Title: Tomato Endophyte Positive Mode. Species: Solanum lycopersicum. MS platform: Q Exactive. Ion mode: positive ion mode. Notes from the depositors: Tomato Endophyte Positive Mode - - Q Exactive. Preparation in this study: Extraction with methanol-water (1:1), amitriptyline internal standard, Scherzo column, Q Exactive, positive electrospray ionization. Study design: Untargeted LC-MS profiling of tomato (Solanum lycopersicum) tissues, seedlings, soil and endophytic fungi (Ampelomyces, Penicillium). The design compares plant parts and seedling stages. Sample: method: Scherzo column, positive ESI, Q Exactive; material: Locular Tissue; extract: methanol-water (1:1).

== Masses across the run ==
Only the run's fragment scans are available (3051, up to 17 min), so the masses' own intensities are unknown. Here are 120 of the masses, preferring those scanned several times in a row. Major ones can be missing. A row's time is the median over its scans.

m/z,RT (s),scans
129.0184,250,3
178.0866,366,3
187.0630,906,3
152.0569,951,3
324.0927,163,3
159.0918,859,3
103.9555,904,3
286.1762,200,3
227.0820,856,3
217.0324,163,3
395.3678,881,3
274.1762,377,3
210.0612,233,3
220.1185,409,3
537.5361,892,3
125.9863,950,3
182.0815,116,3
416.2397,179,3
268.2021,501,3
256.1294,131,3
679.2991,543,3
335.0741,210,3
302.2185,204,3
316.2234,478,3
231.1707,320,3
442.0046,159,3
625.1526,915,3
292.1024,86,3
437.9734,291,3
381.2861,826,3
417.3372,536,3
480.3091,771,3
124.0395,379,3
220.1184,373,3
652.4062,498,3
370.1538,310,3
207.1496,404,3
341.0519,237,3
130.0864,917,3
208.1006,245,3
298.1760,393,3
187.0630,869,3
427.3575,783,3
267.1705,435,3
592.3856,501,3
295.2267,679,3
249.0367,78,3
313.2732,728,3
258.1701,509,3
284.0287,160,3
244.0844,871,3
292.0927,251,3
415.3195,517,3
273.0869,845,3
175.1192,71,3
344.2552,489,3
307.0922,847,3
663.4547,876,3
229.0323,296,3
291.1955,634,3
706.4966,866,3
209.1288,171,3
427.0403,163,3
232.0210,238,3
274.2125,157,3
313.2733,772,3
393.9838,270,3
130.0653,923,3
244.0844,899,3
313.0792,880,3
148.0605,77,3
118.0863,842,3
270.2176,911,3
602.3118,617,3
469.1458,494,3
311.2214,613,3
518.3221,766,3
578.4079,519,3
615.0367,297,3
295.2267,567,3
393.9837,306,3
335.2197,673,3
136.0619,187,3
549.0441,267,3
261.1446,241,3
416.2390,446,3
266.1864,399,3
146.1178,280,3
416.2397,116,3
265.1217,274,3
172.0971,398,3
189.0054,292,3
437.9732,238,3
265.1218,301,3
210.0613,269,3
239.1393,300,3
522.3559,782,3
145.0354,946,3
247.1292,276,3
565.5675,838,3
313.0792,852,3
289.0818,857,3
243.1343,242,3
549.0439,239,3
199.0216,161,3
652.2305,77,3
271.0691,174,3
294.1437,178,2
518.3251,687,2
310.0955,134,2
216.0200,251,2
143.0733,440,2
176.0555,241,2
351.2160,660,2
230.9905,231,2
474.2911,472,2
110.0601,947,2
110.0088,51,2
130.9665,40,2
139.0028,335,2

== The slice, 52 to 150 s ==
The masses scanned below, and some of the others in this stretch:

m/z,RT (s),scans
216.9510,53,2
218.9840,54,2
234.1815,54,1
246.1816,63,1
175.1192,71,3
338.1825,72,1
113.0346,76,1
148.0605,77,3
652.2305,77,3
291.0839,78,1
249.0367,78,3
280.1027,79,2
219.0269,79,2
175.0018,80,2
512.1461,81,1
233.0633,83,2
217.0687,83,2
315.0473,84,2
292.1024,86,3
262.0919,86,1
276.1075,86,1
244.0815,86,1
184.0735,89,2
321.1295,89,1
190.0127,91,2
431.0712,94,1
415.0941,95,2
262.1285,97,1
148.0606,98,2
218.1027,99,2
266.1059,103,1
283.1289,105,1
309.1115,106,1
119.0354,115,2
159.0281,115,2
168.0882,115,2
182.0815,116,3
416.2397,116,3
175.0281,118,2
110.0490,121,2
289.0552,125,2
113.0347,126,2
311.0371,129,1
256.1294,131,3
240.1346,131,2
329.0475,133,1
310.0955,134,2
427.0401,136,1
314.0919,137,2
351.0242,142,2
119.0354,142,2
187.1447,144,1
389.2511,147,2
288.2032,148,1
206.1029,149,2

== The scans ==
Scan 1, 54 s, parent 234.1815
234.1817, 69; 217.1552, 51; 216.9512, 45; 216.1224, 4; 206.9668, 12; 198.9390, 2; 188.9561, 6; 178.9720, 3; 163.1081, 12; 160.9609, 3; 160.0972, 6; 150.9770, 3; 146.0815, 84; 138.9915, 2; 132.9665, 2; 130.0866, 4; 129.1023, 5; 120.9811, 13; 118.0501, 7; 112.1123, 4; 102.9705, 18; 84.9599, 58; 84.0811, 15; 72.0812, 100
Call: Assigned product ions: 217.1552 C10H21N2O3+, 163.1081 C6H15N2O3+, 146.0815 C6H12NO3+, 118.0501 C4H8NO3+, 84.0811 C5H10N+, 72.0812 C4H10N+. Ion C10H24N3O3+, likely [M+H]+ of C10H23N3O3; structure open. Confidence 0.98.
Possible structures for C10H23N3O3 [M+H]+ (probability):
- NCCCCNCCCNC(=O)C(O)CO (in silico) (0.10)
- NCCCNCCCCNC(=O)C(O)CO (in silico) (0.07)
- something else (0.83)

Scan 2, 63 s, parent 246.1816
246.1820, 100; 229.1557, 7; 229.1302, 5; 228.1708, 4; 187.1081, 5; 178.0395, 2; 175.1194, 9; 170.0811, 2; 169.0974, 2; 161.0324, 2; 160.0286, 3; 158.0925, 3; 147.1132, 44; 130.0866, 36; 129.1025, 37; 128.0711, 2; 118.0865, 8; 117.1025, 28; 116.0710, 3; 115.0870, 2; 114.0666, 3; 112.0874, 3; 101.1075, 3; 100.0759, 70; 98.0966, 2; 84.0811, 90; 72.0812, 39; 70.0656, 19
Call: Assigned ions: 147.1132 C6H15N2O2+, 100.0759 C5H10NO+, 84.0811 C5H10N+, 72.0812 C4H10N+. Level 3: related to the [M+H]+ ion of Lys-C4:0, CCCC(=O)NC(CCCCN)C(=O)O, with +CH3N (+29.0265 Da). That gives C11H23N3O3 ([M+H]+). Treat the relationship as a lead only.

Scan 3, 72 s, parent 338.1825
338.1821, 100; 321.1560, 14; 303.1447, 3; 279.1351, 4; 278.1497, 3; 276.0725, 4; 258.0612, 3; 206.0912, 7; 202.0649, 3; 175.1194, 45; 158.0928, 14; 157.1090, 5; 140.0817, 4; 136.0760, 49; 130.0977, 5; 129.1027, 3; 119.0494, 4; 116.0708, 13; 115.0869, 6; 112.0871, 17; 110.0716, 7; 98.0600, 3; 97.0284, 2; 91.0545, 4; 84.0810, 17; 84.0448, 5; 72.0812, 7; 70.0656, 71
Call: Peaks explained: 175.1194 C6H15N4O2+, 136.0760 C8H10NO+, 70.0656 C4H8N+. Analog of 2-(2-amino-3-phenylpropanamido)-5-carbamimidamidopentanoic acid (NC(N)=NCCCC(NC(=O)C(N)Cc1ccccc1)C(=O)O); mass difference +15.9949, +O. Formula C15H23N5O4, [M+H]+. Reads as an extra oxygen (hydroxylated or oxidized form). The link is tentative.

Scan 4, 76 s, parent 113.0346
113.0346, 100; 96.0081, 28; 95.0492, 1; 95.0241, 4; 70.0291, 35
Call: Assigned ions: 96.0081 C4H2NO2+, 95.0241 C4H3N2O+, 70.0291 C3H4NO+. Ion formula C4H5N2O2+; adduct and structure open. Confidence 1.00. Class: Diazines.

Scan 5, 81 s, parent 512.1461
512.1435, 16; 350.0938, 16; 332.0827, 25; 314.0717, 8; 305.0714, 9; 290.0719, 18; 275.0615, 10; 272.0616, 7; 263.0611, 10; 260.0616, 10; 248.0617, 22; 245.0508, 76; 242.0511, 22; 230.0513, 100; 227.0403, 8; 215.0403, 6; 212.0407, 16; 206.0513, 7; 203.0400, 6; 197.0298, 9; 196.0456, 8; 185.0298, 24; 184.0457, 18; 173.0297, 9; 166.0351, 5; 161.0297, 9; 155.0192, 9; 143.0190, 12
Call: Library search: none. No confident formula. Losses from the precursor: C6H10O5 to 350.0938, C6H12O6 to 332.0827.

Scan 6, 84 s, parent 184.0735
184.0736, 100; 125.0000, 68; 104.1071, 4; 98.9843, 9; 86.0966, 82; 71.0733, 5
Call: Fragments: 125.0000 C2H6O4P+, 104.1071 C5H14NO+, 98.9843 H4O4P+, 86.0966 C5H12N+. [M]+ of Phosphocholine (C5H15NO4P); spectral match. C[N+](C)(C)CCOP(=O)(O)O

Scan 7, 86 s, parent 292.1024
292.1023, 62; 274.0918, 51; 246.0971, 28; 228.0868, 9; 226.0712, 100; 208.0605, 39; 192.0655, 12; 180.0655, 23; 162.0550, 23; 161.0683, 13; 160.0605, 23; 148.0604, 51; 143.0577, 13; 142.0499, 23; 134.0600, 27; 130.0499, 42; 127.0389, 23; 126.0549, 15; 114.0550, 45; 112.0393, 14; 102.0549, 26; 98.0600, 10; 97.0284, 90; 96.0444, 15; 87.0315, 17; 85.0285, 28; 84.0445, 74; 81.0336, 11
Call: Assigned ions: 226.0712 C10H12NO5+, 97.0284 C5H5O2+. Ion formula C11H18NO8+; adduct and structure open. Confidence 1.00. Class: Carboxylic acids and derivatives.

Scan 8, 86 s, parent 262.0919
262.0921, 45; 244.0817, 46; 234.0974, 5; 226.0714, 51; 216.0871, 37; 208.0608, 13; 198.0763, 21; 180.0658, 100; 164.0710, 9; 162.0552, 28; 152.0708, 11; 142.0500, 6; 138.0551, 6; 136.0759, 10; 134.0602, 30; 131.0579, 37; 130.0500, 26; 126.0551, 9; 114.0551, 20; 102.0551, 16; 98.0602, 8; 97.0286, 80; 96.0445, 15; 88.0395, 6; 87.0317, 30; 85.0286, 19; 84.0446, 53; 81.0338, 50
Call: Fragments: 244.0817 C10H14NO6+, 226.0714 C10H12NO5+, 180.0658 C9H10NO3+, 97.0286 C5H5O2+, 84.0446 C4H6NO+, 81.0338 C5H5O+. Ion formula C10H16NO7+; adduct and structure open. Confidence 0.94.

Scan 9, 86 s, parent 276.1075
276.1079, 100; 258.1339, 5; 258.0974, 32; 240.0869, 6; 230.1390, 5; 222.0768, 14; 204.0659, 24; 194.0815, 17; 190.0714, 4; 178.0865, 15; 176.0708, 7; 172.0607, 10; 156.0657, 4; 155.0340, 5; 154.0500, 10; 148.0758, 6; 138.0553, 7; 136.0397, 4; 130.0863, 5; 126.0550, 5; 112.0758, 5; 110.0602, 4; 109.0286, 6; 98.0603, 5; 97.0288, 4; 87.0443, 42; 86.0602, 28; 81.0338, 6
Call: Best ion formula, uncertain: C11H18NO7+. Another ion of the same compound would help confirm this. Confidence 0.62.

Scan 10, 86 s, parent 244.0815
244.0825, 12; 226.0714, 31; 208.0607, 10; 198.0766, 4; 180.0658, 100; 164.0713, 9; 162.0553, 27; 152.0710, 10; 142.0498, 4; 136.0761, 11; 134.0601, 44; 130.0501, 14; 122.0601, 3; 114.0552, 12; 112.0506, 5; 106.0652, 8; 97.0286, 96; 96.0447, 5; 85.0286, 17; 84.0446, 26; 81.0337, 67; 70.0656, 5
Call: Fragment formulas: 226.0714 C10H12NO5+, 180.0658 C9H10NO3+, 162.0553 C9H8NO2+, 134.0601 C8H8NO+, 97.0286 C5H5O2+, 81.0337 C5H5O+. Ion formula C10H14NO6+; adduct and structure open. Confidence 0.99.

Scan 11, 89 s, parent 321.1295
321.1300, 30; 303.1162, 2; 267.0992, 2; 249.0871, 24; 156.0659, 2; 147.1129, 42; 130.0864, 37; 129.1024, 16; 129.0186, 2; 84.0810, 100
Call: Assigned ions: 147.1129 C6H15N2O2+, 84.0810 C5H10N+. Ion C12H21N2O8+, likely [M+H]+ of C12H20N2O8; structure open. Confidence 0.99.
Possible structures for C12H20N2O8 [M+H]+ (probability):
- NCCCCC(NC(=O)C(O)(CC(=O)O)CC(=O)O)C(=O)O (in silico) (0.07)
- NCCCCC(NC(=O)CC(O)(CC(=O)O)C(=O)O)C(=O)O (in silico) (0.05)
- NC(CCCCNC(=O)C(O)(CC(=O)O)CC(=O)O)C(=O)O (0.05)
- something else (0.83)

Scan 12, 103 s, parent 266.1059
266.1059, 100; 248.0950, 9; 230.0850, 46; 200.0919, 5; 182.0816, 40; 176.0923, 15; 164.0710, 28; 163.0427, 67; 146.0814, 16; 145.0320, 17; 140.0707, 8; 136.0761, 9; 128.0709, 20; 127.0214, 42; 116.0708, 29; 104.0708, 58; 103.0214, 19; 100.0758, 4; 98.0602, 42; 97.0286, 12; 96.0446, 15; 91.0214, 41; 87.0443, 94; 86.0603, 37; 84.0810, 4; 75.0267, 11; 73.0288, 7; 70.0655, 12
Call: Peaks explained: 163.0427 C6H11O3S+, 104.0708 C4H10NO2+, 87.0443 C4H7O2+. Ion C10H20NO5S+, likely [M+H]+ of C10H19NO5S; structure open. Confidence 0.88.

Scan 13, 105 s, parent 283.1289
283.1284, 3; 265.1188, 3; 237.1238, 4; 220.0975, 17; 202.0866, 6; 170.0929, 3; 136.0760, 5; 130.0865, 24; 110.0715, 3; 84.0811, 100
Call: Peaks explained: 220.0975 C12H14NO3+, 202.0866 C12H12NO2+, 136.0760 C8H10NO+, 130.0865 C6H12NO2+, 84.0811 C5H10N+. Ion C13H19N2O5+, likely [M+H]+ of C13H18N2O5; structure open. Confidence 0.96.

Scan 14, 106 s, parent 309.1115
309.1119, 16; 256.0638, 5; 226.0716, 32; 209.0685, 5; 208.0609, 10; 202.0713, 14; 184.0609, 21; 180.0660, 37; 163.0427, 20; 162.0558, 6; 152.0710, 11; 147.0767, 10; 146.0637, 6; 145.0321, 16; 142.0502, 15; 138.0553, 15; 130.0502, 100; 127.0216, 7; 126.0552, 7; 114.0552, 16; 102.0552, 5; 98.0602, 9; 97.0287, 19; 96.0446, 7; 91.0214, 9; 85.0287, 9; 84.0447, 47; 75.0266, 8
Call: Fragment formulas: 226.0716 C10H12NO5+, 180.0660 C9H10NO3+, 130.0502 C5H8NO3+, 84.0447 C4H6NO+. Best ion formula, uncertain: C11H21N2O6S+. Confidence 0.62.
Possible structures for C11H20N2O6S [M+H]+ (probability):
- CSCC(O)C(O)C(=O)CNC(CCC(N)=O)C(=O)O (in silico) (0.12)
- something else (0.88)

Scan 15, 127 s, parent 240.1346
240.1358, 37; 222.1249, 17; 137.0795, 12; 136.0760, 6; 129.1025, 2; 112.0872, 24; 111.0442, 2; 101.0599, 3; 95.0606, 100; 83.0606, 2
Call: Fragments: 222.1249 C11H16N3O2+, 136.0760 C8H10NO+, 112.0872 C5H10N3+, 95.0606 C5H7N2+. Ion C11H18N3O3+, likely [M+H]+ of C11H17N3O3; structure open. Confidence 1.00.

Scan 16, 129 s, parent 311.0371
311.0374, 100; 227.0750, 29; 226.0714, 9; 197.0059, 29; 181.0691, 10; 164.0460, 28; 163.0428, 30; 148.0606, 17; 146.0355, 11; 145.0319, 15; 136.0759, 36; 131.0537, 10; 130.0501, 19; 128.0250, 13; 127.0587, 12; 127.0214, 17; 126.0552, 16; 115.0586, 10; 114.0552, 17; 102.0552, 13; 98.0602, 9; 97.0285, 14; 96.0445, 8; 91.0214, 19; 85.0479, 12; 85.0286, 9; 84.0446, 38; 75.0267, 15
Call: Ion formula C11H12NaO9+; adduct and structure open. Another ion of the same compound would help confirm this. Much of the strong signal is not assigned to this ion.

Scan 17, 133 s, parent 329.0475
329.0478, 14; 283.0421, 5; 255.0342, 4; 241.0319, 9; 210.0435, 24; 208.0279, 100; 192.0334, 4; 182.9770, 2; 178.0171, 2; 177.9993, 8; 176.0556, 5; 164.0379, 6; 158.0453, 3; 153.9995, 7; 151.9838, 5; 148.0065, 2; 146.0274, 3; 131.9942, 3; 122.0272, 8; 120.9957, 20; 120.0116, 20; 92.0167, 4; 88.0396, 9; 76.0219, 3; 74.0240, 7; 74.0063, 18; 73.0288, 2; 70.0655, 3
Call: Peaks explained: 210.0435 C6H12NO5S+, 208.0279 C6H10NO5S+, 120.9957 C3H5O3S+, 120.0116 C3H6NO2S+, 88.0396 C3H6NO2+, 74.0063 C2H4NS+. Ion C9H17N2O7S2+, likely [M+H]+ of C9H16N2O7S2; structure open. Confidence 1.00. Class: Carboxylic acids and derivatives.
Possible structures for C9H16N2O7S2 [M+H]+ (probability):
- NC(CSSCC(NC(=O)C(O)CO)C(=O)O)C(=O)O (0.19)
- NC(CSSCC(N)C(=O)OCC(O)C(=O)O)C(=O)O (in silico) (0.05)
- something else (0.76)

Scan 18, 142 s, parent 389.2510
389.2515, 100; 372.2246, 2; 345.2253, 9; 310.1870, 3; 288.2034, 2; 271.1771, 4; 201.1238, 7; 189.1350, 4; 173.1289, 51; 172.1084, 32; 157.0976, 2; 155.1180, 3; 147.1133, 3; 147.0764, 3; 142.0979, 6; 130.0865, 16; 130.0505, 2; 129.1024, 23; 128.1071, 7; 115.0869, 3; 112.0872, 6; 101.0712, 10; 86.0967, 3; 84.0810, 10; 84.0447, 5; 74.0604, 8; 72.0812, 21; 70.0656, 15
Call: Fragment formulas: 173.1289 C8H17N2O2+, 172.1084 C7H14N3O2+, 129.1024 C6H13N2O+, 72.0812 C4H10N+. Ion C16H33N6O5+, likely [M+H]+ of C16H32N6O5; structure open. Confidence 0.99.
Possible structures for C16H32N6O5 [M+H]+ (probability):
- COC(=O)C(CCCN=C(N)N)NC(=O)C(NC(=O)C(N)C(C)O)C(C)C (in silico) (0.14)
- something else (0.86)

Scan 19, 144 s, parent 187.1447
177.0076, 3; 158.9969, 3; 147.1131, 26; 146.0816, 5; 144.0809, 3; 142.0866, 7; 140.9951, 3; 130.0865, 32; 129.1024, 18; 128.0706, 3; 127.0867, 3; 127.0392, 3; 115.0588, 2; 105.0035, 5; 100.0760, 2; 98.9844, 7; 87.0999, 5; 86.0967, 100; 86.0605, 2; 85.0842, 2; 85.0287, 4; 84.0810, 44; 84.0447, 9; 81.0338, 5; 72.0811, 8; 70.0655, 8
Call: Assigned ions: 130.0865 C6H12NO2+, 86.0967 C5H12N+, 84.0810 C5H10N+. Ion formula C9H19N2O2+; adduct and structure open. Confidence 0.98.

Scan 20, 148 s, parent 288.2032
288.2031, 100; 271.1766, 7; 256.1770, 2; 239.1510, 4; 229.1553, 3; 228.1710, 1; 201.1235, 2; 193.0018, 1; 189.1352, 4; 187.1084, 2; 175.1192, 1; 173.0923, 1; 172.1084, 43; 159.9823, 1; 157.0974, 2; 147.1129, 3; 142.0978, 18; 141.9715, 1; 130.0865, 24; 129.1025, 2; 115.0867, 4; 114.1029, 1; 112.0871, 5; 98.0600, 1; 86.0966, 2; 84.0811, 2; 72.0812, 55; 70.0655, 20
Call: Assigned ions: 172.1084 C7H14N3O2+, 130.0865 C6H12NO2+, 72.0812 C4H10N+, 70.0655 C4H8N+. Ion C12H26N5O3+, likely [M+H]+ of C12H25N5O3; structure open. Confidence 0.98. Class: Carboxylic acids and derivatives.

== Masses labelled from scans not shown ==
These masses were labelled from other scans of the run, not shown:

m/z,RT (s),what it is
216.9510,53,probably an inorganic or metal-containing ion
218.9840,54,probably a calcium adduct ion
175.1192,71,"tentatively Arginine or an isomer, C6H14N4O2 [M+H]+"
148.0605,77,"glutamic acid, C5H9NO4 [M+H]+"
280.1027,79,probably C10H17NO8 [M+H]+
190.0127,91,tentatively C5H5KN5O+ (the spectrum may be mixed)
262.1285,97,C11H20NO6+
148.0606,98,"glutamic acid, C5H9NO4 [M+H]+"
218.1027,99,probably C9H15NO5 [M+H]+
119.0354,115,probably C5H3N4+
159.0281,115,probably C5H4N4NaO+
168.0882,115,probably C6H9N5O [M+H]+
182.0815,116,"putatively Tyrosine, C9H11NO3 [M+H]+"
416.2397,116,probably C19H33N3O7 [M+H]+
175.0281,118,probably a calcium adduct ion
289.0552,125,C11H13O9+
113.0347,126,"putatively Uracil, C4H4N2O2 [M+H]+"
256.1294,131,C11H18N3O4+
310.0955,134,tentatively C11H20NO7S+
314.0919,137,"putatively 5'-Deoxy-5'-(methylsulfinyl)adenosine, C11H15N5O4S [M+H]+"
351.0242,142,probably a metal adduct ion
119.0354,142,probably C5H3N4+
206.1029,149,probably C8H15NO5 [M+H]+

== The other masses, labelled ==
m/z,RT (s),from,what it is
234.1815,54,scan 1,probably C10H23N3O3 [M+H]+
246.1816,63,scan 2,probably C11H23N3O3 [M+H]+
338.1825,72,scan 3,probably C15H23N5O4 [M+H]+
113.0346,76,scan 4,C4H5N2O2+
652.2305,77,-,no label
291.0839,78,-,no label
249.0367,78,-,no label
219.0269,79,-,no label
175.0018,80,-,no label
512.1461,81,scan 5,no label
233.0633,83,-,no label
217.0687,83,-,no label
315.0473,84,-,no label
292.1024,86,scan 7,C11H18NO8+
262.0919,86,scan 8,C10H16NO7+
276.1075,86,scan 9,tentatively C11H18NO7+
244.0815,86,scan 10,C10H14NO6+
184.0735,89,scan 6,"putatively Phosphocholine, C5H15NO4P [M]+"
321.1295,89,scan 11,probably C12H20N2O8 [M+H]+
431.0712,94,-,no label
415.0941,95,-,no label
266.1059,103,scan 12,probably C10H19NO5S [M+H]+
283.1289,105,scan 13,probably C13H18N2O5 [M+H]+
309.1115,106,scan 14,tentatively C11H21N2O6S+
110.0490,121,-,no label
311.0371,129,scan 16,probably C11H12NaO9+ (the spectrum may be mixed)
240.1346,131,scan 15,probably C11H17N3O3 [M+H]+
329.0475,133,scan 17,probably C9H16N2O7S2 [M+H]+
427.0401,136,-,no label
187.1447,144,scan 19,C9H19N2O2+
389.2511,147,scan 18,probably C16H32N6O5 [M+H]+
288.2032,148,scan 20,probably C12H25N5O3 [M+H]+